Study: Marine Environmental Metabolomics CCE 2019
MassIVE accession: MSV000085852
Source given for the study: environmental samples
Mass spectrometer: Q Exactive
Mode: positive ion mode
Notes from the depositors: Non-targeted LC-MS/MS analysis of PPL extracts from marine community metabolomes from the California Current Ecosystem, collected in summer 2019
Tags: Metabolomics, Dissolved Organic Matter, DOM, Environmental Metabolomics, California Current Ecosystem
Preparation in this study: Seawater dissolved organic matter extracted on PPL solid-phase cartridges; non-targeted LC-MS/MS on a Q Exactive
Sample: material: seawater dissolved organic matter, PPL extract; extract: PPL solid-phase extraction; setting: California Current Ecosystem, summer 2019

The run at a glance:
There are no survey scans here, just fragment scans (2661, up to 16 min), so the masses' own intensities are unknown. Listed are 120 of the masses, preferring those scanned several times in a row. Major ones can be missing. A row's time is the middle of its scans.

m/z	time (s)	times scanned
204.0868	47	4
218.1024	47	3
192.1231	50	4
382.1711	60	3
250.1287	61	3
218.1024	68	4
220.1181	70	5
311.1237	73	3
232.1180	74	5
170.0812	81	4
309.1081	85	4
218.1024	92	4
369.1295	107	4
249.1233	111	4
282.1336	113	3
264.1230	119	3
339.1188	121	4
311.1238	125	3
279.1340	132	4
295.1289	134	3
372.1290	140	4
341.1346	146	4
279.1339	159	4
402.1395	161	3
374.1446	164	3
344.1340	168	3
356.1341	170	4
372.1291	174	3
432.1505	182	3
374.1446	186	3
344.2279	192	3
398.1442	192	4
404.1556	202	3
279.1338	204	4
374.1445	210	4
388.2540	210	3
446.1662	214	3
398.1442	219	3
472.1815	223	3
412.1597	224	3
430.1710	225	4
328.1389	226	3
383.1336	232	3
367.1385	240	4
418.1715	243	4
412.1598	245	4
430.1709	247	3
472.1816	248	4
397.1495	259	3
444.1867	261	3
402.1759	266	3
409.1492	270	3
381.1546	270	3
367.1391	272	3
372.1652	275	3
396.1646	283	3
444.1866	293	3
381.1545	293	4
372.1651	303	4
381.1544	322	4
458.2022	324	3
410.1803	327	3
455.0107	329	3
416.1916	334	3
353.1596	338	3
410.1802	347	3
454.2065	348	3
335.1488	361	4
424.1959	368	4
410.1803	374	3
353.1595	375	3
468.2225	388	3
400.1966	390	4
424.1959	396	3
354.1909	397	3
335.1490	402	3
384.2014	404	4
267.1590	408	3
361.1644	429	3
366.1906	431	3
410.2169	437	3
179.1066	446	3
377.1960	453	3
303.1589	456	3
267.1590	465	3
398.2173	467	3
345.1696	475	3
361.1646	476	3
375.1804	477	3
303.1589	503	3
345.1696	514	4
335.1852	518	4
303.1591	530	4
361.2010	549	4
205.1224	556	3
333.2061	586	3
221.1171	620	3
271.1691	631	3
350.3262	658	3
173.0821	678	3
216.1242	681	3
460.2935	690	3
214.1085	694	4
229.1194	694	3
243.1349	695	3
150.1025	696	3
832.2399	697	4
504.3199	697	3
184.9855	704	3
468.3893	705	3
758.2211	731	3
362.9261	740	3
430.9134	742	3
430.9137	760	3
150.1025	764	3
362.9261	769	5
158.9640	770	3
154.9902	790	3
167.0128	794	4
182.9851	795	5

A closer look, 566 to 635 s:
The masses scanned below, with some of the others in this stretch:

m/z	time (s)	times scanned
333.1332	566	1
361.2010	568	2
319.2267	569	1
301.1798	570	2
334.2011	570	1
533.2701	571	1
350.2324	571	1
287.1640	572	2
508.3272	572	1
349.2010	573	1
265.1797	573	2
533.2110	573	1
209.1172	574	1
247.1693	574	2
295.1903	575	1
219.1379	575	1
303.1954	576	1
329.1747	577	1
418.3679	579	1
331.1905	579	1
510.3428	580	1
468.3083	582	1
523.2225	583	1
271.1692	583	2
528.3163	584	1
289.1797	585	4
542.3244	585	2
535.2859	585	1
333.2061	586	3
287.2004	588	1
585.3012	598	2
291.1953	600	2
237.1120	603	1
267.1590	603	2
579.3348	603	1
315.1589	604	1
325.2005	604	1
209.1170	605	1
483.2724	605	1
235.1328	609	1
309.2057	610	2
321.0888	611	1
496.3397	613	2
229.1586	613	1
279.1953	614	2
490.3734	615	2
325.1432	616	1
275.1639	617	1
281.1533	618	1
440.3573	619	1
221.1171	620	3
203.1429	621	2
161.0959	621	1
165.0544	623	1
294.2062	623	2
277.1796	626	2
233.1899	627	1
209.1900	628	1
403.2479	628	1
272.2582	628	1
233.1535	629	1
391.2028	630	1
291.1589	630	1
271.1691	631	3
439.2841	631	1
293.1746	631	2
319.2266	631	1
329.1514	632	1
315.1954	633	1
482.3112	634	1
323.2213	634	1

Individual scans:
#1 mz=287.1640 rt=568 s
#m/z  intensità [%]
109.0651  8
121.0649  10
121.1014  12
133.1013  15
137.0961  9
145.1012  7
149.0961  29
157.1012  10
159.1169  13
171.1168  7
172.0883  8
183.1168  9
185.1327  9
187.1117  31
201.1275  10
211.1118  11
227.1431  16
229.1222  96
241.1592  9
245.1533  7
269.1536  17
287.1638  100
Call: Composition C18H23O3+; not identified further.
Fragment ions: 109.0651: C7H9O+; 121.0649: C8H9O+; 137.0961: C9H13O+; 149.0961: C10H13O+; 171.1168: C13H15+; 183.1168: C14H15+; 185.1327: C14H17+; 187.1117: C13H15O+; 201.1275: C14H17O+; 211.1118: C15H15O+; 227.1431: C16H19O+; 229.1222: C15H17O2+; 241.1592: C17H21O+; 245.1533: C16H21O2+; 269.1536: C18H21O2+; 287.1638: precursor

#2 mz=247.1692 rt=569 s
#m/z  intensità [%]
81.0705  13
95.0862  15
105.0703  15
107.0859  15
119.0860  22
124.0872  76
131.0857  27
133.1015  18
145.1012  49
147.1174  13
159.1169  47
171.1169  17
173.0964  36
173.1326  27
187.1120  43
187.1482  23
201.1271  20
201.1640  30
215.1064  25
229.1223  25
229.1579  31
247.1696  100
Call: Composition C16H23O2+; not identified further.
Fragment ions: 81.0705: C6H9+; 95.0862: C7H11+; 105.0703: C8H9+; 107.0859: C8H11+; 119.0860: C9H11+; 131.0857: C10H11+; 147.1174: C11H15+; 171.1169: C13H15+; 173.1326: C13H17+; 187.1120: C13H15O+; 187.1482: C14H19+; 201.1271: C14H17O+; 201.1640: C15H21+; 247.1696: precursor

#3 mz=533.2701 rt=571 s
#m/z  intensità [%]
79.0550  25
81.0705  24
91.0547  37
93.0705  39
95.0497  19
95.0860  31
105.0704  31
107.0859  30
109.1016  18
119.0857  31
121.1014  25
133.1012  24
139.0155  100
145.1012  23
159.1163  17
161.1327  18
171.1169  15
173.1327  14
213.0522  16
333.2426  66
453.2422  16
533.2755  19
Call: By mass alone: 173.1327 C13H17+, 171.1169 C13H15+, 161.1327 C12H17+, 119.0857 C9H11+, 109.1016 C8H13+, 107.0859 C8H11+, 105.0704 C8H9+, 95.0860 C7H11+, 95.0497 C6H7O+, 93.0705 C7H9+, 91.0547 C7H7+. Possible markers: 91.0547 (benzyl or tropylium). No confident formula. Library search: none.

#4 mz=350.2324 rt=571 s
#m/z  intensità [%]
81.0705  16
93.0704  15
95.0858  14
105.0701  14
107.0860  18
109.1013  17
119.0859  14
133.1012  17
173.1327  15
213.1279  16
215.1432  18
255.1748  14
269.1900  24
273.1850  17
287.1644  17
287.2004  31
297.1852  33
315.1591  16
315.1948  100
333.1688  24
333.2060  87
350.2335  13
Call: Likely formula C20H28O4 ([M+NH4]+, ion C20H32NO4+).
Fragment ions: 81.0705: C6H9+; 93.0704: C7H9+; 95.0858: C7H11+; 105.0701: C8H9+; 107.0860: C8H11+; 109.1013: C8H13+; 119.0859: C9H11+; 173.1327: C13H17+; 215.1432: C15H19O+; 255.1748: C18H23O+; 269.1900: C19H25O+; 273.1850: C18H25O2+; 287.1644: C18H23O3+; 287.2004: C19H27O2+; 297.1852: C20H25O2+; 333.2060: C20H29O4+; 350.2335: precursor

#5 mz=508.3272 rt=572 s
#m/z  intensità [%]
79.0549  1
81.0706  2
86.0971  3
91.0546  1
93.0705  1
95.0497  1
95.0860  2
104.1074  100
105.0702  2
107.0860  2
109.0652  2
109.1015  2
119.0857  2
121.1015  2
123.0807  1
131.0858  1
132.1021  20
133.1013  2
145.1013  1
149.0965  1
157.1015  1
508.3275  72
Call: Tentatively CCC=CCC=CCC=CCC=CCC=CCC(=O)OCC(O)COC(OCC[N+](C)(C)C)C(=O)[O-] or a related isomer (C28H45NO7, [M+H]+).
Fragment ions: 104.1074: C5H14NO+; 132.1021: C6H14NO2+; 508.3275: precursor

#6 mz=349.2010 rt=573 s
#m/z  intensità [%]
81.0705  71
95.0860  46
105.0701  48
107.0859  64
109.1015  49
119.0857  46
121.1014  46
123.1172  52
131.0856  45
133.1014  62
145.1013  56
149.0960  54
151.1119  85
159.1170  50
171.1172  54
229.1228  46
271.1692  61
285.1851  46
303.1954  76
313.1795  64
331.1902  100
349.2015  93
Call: Likely formula C20H28O5 ([M+H]+, ion C20H29O5+).
Ranked candidates for C20H28O5 [M+H]+: Tricholomalide A, C=C1COC2C3C(=O)CC(C(C)C)C3(C)CC3OC(=O)CC3(C)C12O, p=0.15; CC(C)C12C=C3C(O)CC4C5(C)CCC(OC5=O)C4(C)C3(CC1)OO2, p=0.03; other, p=0.82
Fragment ions: 81.0705: C6H9+; 95.0860: C7H11+; 105.0701: C8H9+; 107.0859: C8H11+; 109.1015: C8H13+; 119.0857: C9H11+; 123.1172: C9H15+; 131.0856: C10H11+; 149.0960: C10H13O+; 151.1119: C10H15O+; 171.1172: C13H15+; 229.1228: C15H17O2+; 271.1692: C18H23O2+; 285.1851: C19H25O2+; 303.1954: C19H27O3+; 349.2015: precursor

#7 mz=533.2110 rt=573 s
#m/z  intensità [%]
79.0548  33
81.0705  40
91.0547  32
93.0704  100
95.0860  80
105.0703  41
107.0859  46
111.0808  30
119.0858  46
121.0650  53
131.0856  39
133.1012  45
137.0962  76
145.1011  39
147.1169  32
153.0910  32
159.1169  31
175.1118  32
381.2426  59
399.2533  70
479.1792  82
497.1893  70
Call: By mass alone: 147.1169 C11H15+, 137.0962 C9H13O+, 131.0856 C10H11+, 121.0650 C8H9O+, 119.0858 C9H11+, 111.0808 C7H11O+, 107.0859 C8H11+, 105.0703 C8H9+, 95.0860 C7H11+, 93.0704 C7H9+, 91.0547 C7H7+, 81.0705 C6H9+, 79.0548 C6H7+. Possible markers: 91.0547 (benzyl or tropylium). No confident formula. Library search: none.

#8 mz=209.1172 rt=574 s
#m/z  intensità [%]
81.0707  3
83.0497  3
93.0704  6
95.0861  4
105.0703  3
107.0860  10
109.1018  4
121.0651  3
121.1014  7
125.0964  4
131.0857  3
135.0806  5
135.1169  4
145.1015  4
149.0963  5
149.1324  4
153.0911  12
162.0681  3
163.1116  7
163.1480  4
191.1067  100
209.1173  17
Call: Composition C12H17O3+; not identified further.
Fragment ions: 93.0704: C7H9+; 107.0860: C8H11+; 125.0964: C8H13O+; 135.0806: C9H11O+; 135.1169: C10H15+; 149.0963: C10H13O+; 153.0911: C9H13O2+; 163.1116: C11H15O+; 191.1067: C12H15O2+; 209.1173: precursor

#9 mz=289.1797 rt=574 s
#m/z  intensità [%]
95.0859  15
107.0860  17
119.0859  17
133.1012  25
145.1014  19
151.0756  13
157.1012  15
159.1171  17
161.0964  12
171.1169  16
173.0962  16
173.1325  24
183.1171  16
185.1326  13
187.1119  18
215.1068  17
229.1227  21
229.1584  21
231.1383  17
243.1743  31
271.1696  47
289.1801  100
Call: Composition C18H25O3+; not identified further.
Fragment ions: 95.0859: C7H11+; 107.0860: C8H11+; 119.0859: C9H11+; 151.0756: C9H11O2+; 171.1169: C13H15+; 173.1325: C13H17+; 183.1171: C14H15+; 185.1326: C14H17+; 187.1119: C13H15O+; 215.1068: C14H15O2+; 229.1227: C15H17O2+; 229.1584: C16H21O+; 231.1383: C15H19O2+; 243.1743: C17H23O+; 271.1696: C18H23O2+; 289.1801: precursor

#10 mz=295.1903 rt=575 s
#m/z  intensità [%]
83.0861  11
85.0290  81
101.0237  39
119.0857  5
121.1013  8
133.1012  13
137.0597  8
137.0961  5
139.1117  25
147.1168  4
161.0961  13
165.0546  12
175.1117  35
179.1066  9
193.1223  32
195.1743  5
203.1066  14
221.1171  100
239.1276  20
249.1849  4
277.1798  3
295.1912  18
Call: Likely formula C17H26O4 ([M+H]+, ion C17H27O4+).
Fragment ions: 83.0861: C6H11+; 85.0290: C4H5O2+; 101.0237: C4H5O3+; 119.0857: C9H11+; 137.0597: C8H9O2+; 137.0961: C9H13O+; 139.1117: C9H15O+; 147.1168: C11H15+; 165.0546: C9H9O3+; 175.1117: C12H15O+; 179.1066: C11H15O2+; 193.1223: C12H17O2+; 195.1743: C13H23O+; 221.1171: C13H17O3+; 239.1276: C13H19O4+; 249.1849: C16H25O2+; 295.1912: precursor

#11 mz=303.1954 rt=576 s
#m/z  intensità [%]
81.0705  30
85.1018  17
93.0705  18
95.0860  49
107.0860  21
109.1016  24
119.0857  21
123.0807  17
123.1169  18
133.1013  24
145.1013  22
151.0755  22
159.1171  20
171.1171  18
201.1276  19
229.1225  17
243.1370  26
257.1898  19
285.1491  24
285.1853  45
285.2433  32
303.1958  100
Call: Composition C19H27O3+; not identified further.
Fragment ions: 81.0705: C6H9+; 85.1018: C6H13+; 93.0705: C7H9+; 95.0860: C7H11+; 107.0860: C8H11+; 109.1016: C8H13+; 119.0857: C9H11+; 123.0807: C8H11O+; 123.1169: C9H15+; 151.0755: C9H11O2+; 171.1171: C13H15+; 201.1276: C14H17O+; 229.1225: C15H17O2+; 257.1898: C18H25O+; 285.1853: C19H25O2+; 303.1958: precursor

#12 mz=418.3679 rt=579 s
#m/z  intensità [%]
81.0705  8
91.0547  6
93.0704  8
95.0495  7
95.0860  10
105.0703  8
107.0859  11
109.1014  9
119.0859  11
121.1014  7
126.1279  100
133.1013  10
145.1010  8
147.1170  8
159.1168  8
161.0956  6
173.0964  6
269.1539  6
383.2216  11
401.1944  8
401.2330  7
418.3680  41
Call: Tentative composition C27H48NO2+.
Fragment ions: 81.0705: C6H9+; 91.0547: C7H7+; 93.0704: C7H9+; 95.0495: C6H7O+; 95.0860: C7H11+; 105.0703: C8H9+; 107.0859: C8H11+; 109.1014: C8H13+; 119.0859: C9H11+; 126.1279: C8H16N+; 147.1170: C11H15+; 418.3680: precursor

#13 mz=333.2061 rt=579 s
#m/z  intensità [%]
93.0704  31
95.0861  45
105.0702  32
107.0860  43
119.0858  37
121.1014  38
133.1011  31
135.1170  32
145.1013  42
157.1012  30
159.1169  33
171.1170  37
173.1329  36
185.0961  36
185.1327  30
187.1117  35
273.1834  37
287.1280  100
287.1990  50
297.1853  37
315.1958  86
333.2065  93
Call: Composition C20H29O4+; not identified further.
Fragment ions: 93.0704: C7H9+; 95.0861: C7H11+; 105.0702: C8H9+; 107.0860: C8H11+; 119.0858: C9H11+; 135.1170: C10H15+; 171.1170: C13H15+; 173.1329: C13H17+; 185.0961: C13H13O+; 185.1327: C14H17+; 187.1117: C13H15O+; 297.1853: C20H25O2+; 315.1958: C20H27O3+; 333.2065: precursor

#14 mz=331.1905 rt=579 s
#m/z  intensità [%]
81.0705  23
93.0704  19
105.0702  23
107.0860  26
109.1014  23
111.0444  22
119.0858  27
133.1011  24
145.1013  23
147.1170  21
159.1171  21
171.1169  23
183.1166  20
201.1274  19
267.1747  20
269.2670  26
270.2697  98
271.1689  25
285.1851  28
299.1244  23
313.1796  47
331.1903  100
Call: Composition C20H27O4+; not identified further.
Fragment ions: 81.0705: C6H9+; 93.0704: C7H9+; 105.0702: C8H9+; 107.0860: C8H11+; 109.1014: C8H13+; 111.0444: C6H7O2+; 119.0858: C9H11+; 147.1170: C11H15+; 171.1169: C13H15+; 183.1166: C14H15+; 201.1274: C14H17O+; 267.1747: C19H23O+; 285.1851: C19H25O2+; 313.1796: C20H25O3+; 331.1903: precursor

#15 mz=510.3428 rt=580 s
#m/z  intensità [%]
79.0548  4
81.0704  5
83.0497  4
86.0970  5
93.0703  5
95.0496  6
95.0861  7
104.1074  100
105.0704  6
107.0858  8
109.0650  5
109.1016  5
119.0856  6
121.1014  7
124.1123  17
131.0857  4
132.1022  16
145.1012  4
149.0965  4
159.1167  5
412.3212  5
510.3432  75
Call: [M+H]+ of C28H47NO7; probably LDGCC 18:4, CCC=CCC=CCC=CCC=CCCCCC(=O)OCC(O)COC(OCC[N+](C)(C)C)C(=O)[O-] or a near isomer.
Fragment ions: 79.0548: C6H7+; 81.0704: C6H9+; 83.0497: C5H7O+; 86.0970: C5H12N+; 93.0703: C7H9+; 95.0496: C6H7O+; 95.0861: C7H11+; 104.1074: C5H14NO+; 105.0704: C8H9+; 107.0858: C8H11+; 109.0650: C7H9O+; 109.1016: C8H13+; 119.0856: C9H11+; 124.1123: C8H14N+; 131.0857: C10H11+; 132.1022: C6H14NO2+; 149.0965: C10H13O+; 412.3212: C27H42NO2+; 510.3432: precursor

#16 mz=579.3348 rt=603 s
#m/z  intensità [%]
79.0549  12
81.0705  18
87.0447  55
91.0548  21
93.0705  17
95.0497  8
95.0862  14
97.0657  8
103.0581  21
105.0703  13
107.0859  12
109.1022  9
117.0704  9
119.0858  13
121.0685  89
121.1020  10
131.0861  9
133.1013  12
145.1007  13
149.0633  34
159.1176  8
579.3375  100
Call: Formula candidates: C32H51O7S+ 0.75. Top candidate: [M+H]+ of C32H50O7S. Assuming C32H51O7S+: assigned ions: 149.0633 C6H13O2S+, 131.0861 C10H11+, 121.0685 C5H13OS+, 119.0858 C9H11+, 117.0704 C9H9+, 109.1022 C8H13+, 107.0859 C8H11+, 105.0703 C8H9+, 103.0581 C5H11S+, 97.0657 C6H9O+, 95.0862 C7H11+, 95.0497 C6H7O+, 93.0705 C7H9+, 91.0548 C7H7+, 87.0447 C4H7O2+, 81.0705 C6H9+, 79.0549 C6H7+. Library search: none.

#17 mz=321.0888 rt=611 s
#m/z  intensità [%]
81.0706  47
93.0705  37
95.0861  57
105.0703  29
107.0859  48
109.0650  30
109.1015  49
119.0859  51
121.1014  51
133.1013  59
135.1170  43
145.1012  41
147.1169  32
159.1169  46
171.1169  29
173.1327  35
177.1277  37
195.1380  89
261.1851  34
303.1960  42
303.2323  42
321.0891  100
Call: By mass alone: 173.1327 C13H17+, 171.1169 C13H15+, 147.1169 C11H15+, 135.1170 C10H15+, 119.0859 C9H11+, 109.1015 C8H13+, 109.0650 C7H9O+, 107.0859 C8H11+, 105.0703 C8H9+, 95.0861 C7H11+, 93.0705 C7H9+. No confident formula. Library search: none.

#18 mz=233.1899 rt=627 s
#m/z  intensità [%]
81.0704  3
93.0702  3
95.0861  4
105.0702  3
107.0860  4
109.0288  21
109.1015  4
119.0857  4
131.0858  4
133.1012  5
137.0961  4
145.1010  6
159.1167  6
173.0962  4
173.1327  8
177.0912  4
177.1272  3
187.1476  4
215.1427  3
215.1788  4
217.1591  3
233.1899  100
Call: Composition C16H25O+; not identified further.
Fragment ions: 81.0704: C6H9+; 93.0702: C7H9+; 95.0861: C7H11+; 105.0702: C8H9+; 107.0860: C8H11+; 109.1015: C8H13+; 119.0857: C9H11+; 131.0858: C10H11+; 137.0961: C9H13O+; 173.1327: C13H17+; 177.1272: C12H17O+; 187.1476: C14H19+; 217.1591: C15H21O+; 233.1899: precursor

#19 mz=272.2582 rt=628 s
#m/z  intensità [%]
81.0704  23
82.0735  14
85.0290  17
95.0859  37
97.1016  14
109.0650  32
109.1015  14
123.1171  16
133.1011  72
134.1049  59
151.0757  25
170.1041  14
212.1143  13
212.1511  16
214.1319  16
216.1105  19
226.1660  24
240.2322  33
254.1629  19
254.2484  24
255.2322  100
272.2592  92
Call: Tentatively Myristoyl Ethanolamide, CCCCCCCCCCCCCC(=O)NCCO or a related isomer (C16H33NO2, [M+H]+).
Fragment ions: 81.0704: C6H9+; 85.0290: C4H5O2+; 95.0859: C7H11+; 97.1016: C7H13+; 109.0650: C7H9O+; 109.1015: C8H13+; 123.1171: C9H15+; 240.2322: C15H30NO+; 254.2484: C16H32NO+; 255.2322: C16H31O2+; 272.2592: precursor

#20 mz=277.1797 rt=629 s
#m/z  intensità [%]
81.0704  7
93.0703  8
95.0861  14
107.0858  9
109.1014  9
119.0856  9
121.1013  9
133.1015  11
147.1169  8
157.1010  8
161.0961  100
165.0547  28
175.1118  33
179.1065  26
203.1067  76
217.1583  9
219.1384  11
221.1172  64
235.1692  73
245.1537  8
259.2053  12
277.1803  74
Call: Composition C17H25O3+; not identified further.
Fragment ions: 81.0704: C6H9+; 93.0703: C7H9+; 95.0861: C7H11+; 107.0858: C8H11+; 109.1014: C8H13+; 119.0856: C9H11+; 147.1169: C11H15+; 165.0547: C9H9O3+; 175.1118: C12H15O+; 179.1065: C11H15O2+; 203.1067: C13H15O2+; 217.1583: C15H21O+; 219.1384: C14H19O2+; 221.1172: C13H17O3+; 235.1692: C15H23O2+; 245.1537: C16H21O2+; 277.1803: precursor

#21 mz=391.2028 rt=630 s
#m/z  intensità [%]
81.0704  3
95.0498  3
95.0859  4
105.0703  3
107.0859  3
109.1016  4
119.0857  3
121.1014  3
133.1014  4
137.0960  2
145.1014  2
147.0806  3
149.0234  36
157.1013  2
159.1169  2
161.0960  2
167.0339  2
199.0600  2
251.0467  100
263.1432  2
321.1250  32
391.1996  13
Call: Likely formula C22H31O4P ([M+H]+, ion C22H32O4P+). Class: Organic phosphoric acids and derivatives.
Ranked candidates for C22H31O4P [M+H]+: bis[4-(2-methylbutan-2-yl)phenyl] hydrogen phosphate, CCC(C)(C)c1ccc(OP(=O)(O)Oc2ccc(C(C)(C)CC)cc2)cc1, p=0.11; other, p=0.89
Fragment ions: 109.1016: C8H13+; 251.0467: C12H12O4P+; 321.1250: C17H22O4P+; 391.1996: precursor

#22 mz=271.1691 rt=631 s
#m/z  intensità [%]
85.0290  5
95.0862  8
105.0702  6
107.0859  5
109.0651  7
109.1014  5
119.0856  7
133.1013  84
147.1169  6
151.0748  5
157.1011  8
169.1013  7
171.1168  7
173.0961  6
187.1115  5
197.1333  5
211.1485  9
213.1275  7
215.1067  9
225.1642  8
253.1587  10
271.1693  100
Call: Composition C18H23O2+; not identified further.
Fragment ions: 85.0290: C4H5O2+; 95.0862: C7H11+; 105.0702: C8H9+; 107.0859: C8H11+; 109.0651: C7H9O+; 109.1014: C8H13+; 119.0856: C9H11+; 147.1169: C11H15+; 151.0748: C9H11O2+; 169.1013: C13H13+; 171.1168: C13H15+; 187.1115: C13H15O+; 197.1333: C15H17+; 211.1485: C16H19+; 213.1275: C15H17O+; 215.1067: C14H15O2+; 225.1642: C17H21+; 253.1587: C18H21O+; 271.1693: precursor

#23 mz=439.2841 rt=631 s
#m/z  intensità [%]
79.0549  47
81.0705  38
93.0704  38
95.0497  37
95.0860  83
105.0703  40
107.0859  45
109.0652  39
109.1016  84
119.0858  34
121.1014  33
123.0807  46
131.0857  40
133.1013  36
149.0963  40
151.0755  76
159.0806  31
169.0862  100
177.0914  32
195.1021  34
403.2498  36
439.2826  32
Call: Tentative composition C28H39O4+.
Fragment ions: 79.0549: C6H7+; 81.0705: C6H9+; 93.0704: C7H9+; 95.0497: C6H7O+; 95.0860: C7H11+; 105.0703: C8H9+; 107.0859: C8H11+; 109.0652: C7H9O+; 109.1016: C8H13+; 119.0858: C9H11+; 123.0807: C8H11O+; 131.0857: C10H11+; 149.0963: C10H13O+; 151.0755: C9H11O2+; 159.0806: C11H11O+; 169.0862: C9H13O3+; 177.0914: C11H13O2+; 195.1021: C11H15O3+; 439.2826: precursor

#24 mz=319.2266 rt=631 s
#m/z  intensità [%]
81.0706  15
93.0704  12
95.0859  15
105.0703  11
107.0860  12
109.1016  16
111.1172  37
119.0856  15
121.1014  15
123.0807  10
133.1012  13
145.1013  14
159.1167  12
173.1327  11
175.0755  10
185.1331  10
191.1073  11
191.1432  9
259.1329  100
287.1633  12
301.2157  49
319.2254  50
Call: Precursor loses H2O to 301.2157. By mass alone: 173.1327 C13H17+, 123.0807 C8H11O+, 119.0856 C9H11+, 111.1172 C8H15+, 109.1016 C8H13+, 107.0860 C8H11+, 105.0703 C8H9+, 95.0859 C7H11+, 93.0704 C7H9+. No confident formula. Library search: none.

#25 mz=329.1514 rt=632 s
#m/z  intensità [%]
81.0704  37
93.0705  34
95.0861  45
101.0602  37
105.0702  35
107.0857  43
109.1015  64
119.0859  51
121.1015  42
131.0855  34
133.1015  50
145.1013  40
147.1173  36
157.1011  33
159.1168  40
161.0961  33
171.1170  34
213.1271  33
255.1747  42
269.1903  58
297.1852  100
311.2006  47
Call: By mass alone: 171.1170 C13H15+, 147.1173 C11H15+, 131.0855 C10H11+, 119.0859 C9H11+, 109.1015 C8H13+, 107.0857 C8H11+, 105.0702 C8H9+, 101.0602 C5H9O2+, 95.0861 C7H11+, 93.0705 C7H9+, 81.0704 C6H9+. No confident formula. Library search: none.

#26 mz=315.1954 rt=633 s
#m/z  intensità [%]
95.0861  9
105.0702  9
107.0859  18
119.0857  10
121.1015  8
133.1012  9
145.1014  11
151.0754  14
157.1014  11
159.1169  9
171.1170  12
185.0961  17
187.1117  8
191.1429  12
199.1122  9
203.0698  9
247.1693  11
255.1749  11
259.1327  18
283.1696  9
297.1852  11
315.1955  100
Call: Composition C20H27O3+; not identified further.
Fragment ions: 95.0861: C7H11+; 105.0702: C8H9+; 107.0859: C8H11+; 119.0857: C9H11+; 151.0754: C9H11O2+; 171.1170: C13H15+; 185.0961: C13H13O+; 187.1117: C13H15O+; 191.1429: C13H19O+; 199.1122: C14H15O+; 203.0698: C12H11O3+; 247.1693: C16H23O2+; 255.1749: C18H23O+; 259.1327: C16H19O3+; 283.1696: C19H23O2+; 297.1852: C20H25O2+; 315.1955: precursor

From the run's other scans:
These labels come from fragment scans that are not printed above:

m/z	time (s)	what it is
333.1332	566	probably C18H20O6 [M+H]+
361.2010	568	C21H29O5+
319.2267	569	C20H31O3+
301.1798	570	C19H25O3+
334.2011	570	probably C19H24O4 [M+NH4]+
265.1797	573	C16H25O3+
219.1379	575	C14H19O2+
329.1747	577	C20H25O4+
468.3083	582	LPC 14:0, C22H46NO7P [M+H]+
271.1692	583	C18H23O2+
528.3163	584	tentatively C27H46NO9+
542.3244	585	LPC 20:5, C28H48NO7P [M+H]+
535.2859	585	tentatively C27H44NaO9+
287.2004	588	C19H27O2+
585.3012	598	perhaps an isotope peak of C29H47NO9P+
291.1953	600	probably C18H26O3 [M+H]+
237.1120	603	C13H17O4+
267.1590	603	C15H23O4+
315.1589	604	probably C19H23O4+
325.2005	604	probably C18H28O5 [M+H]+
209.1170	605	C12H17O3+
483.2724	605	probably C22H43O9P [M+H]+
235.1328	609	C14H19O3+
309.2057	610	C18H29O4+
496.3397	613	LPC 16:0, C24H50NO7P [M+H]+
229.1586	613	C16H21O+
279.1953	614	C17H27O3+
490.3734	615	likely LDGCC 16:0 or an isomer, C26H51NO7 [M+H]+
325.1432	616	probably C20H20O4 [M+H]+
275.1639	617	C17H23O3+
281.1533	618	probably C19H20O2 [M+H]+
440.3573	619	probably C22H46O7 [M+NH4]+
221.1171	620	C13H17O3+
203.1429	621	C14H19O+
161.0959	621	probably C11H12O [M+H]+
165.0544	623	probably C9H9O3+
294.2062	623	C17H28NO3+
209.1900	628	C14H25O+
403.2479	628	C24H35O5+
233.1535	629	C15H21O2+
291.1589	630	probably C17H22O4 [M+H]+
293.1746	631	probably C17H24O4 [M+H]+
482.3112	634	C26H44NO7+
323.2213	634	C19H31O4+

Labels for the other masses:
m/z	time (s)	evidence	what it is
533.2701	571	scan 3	no label
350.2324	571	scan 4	probably C20H28O4 [M+NH4]+
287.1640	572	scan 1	C18H23O3+
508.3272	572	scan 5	tentatively CCC=CCC=CCC=CCC=CCC=CCC(=O)OCC(O)COC(OCC[N+](C)(C)C)C(=O)[O-] or an isomer, C28H45NO7 [M+H]+
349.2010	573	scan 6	probably C20H28O5 [M+H]+
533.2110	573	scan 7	no label
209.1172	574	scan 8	C12H17O3+
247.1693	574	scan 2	C16H23O2+
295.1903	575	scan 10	probably C17H26O4 [M+H]+
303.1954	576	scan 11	C19H27O3+
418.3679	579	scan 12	tentatively C27H48NO2+
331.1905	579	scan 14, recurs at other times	C20H27O4+ (perhaps background, or a peak's tail)
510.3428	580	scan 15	likely LDGCC 18:4 or an isomer, C28H47NO7 [M+H]+
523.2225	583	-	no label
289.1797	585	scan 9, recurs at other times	C18H25O3+ (perhaps background, or a peak's tail)
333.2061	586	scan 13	C20H29O4+
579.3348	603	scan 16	no label
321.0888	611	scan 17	no label
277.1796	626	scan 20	C17H25O3+
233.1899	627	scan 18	C16H25O+
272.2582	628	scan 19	tentatively Myristoyl Ethanolamide or an isomer, C16H33NO2 [M+H]+
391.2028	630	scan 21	probably C22H31O4P [M+H]+
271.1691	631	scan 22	C18H23O2+
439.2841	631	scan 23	tentatively C28H39O4+
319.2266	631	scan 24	no label
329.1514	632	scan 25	no label
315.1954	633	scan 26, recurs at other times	C20H27O3+ (perhaps background, or a peak's tail)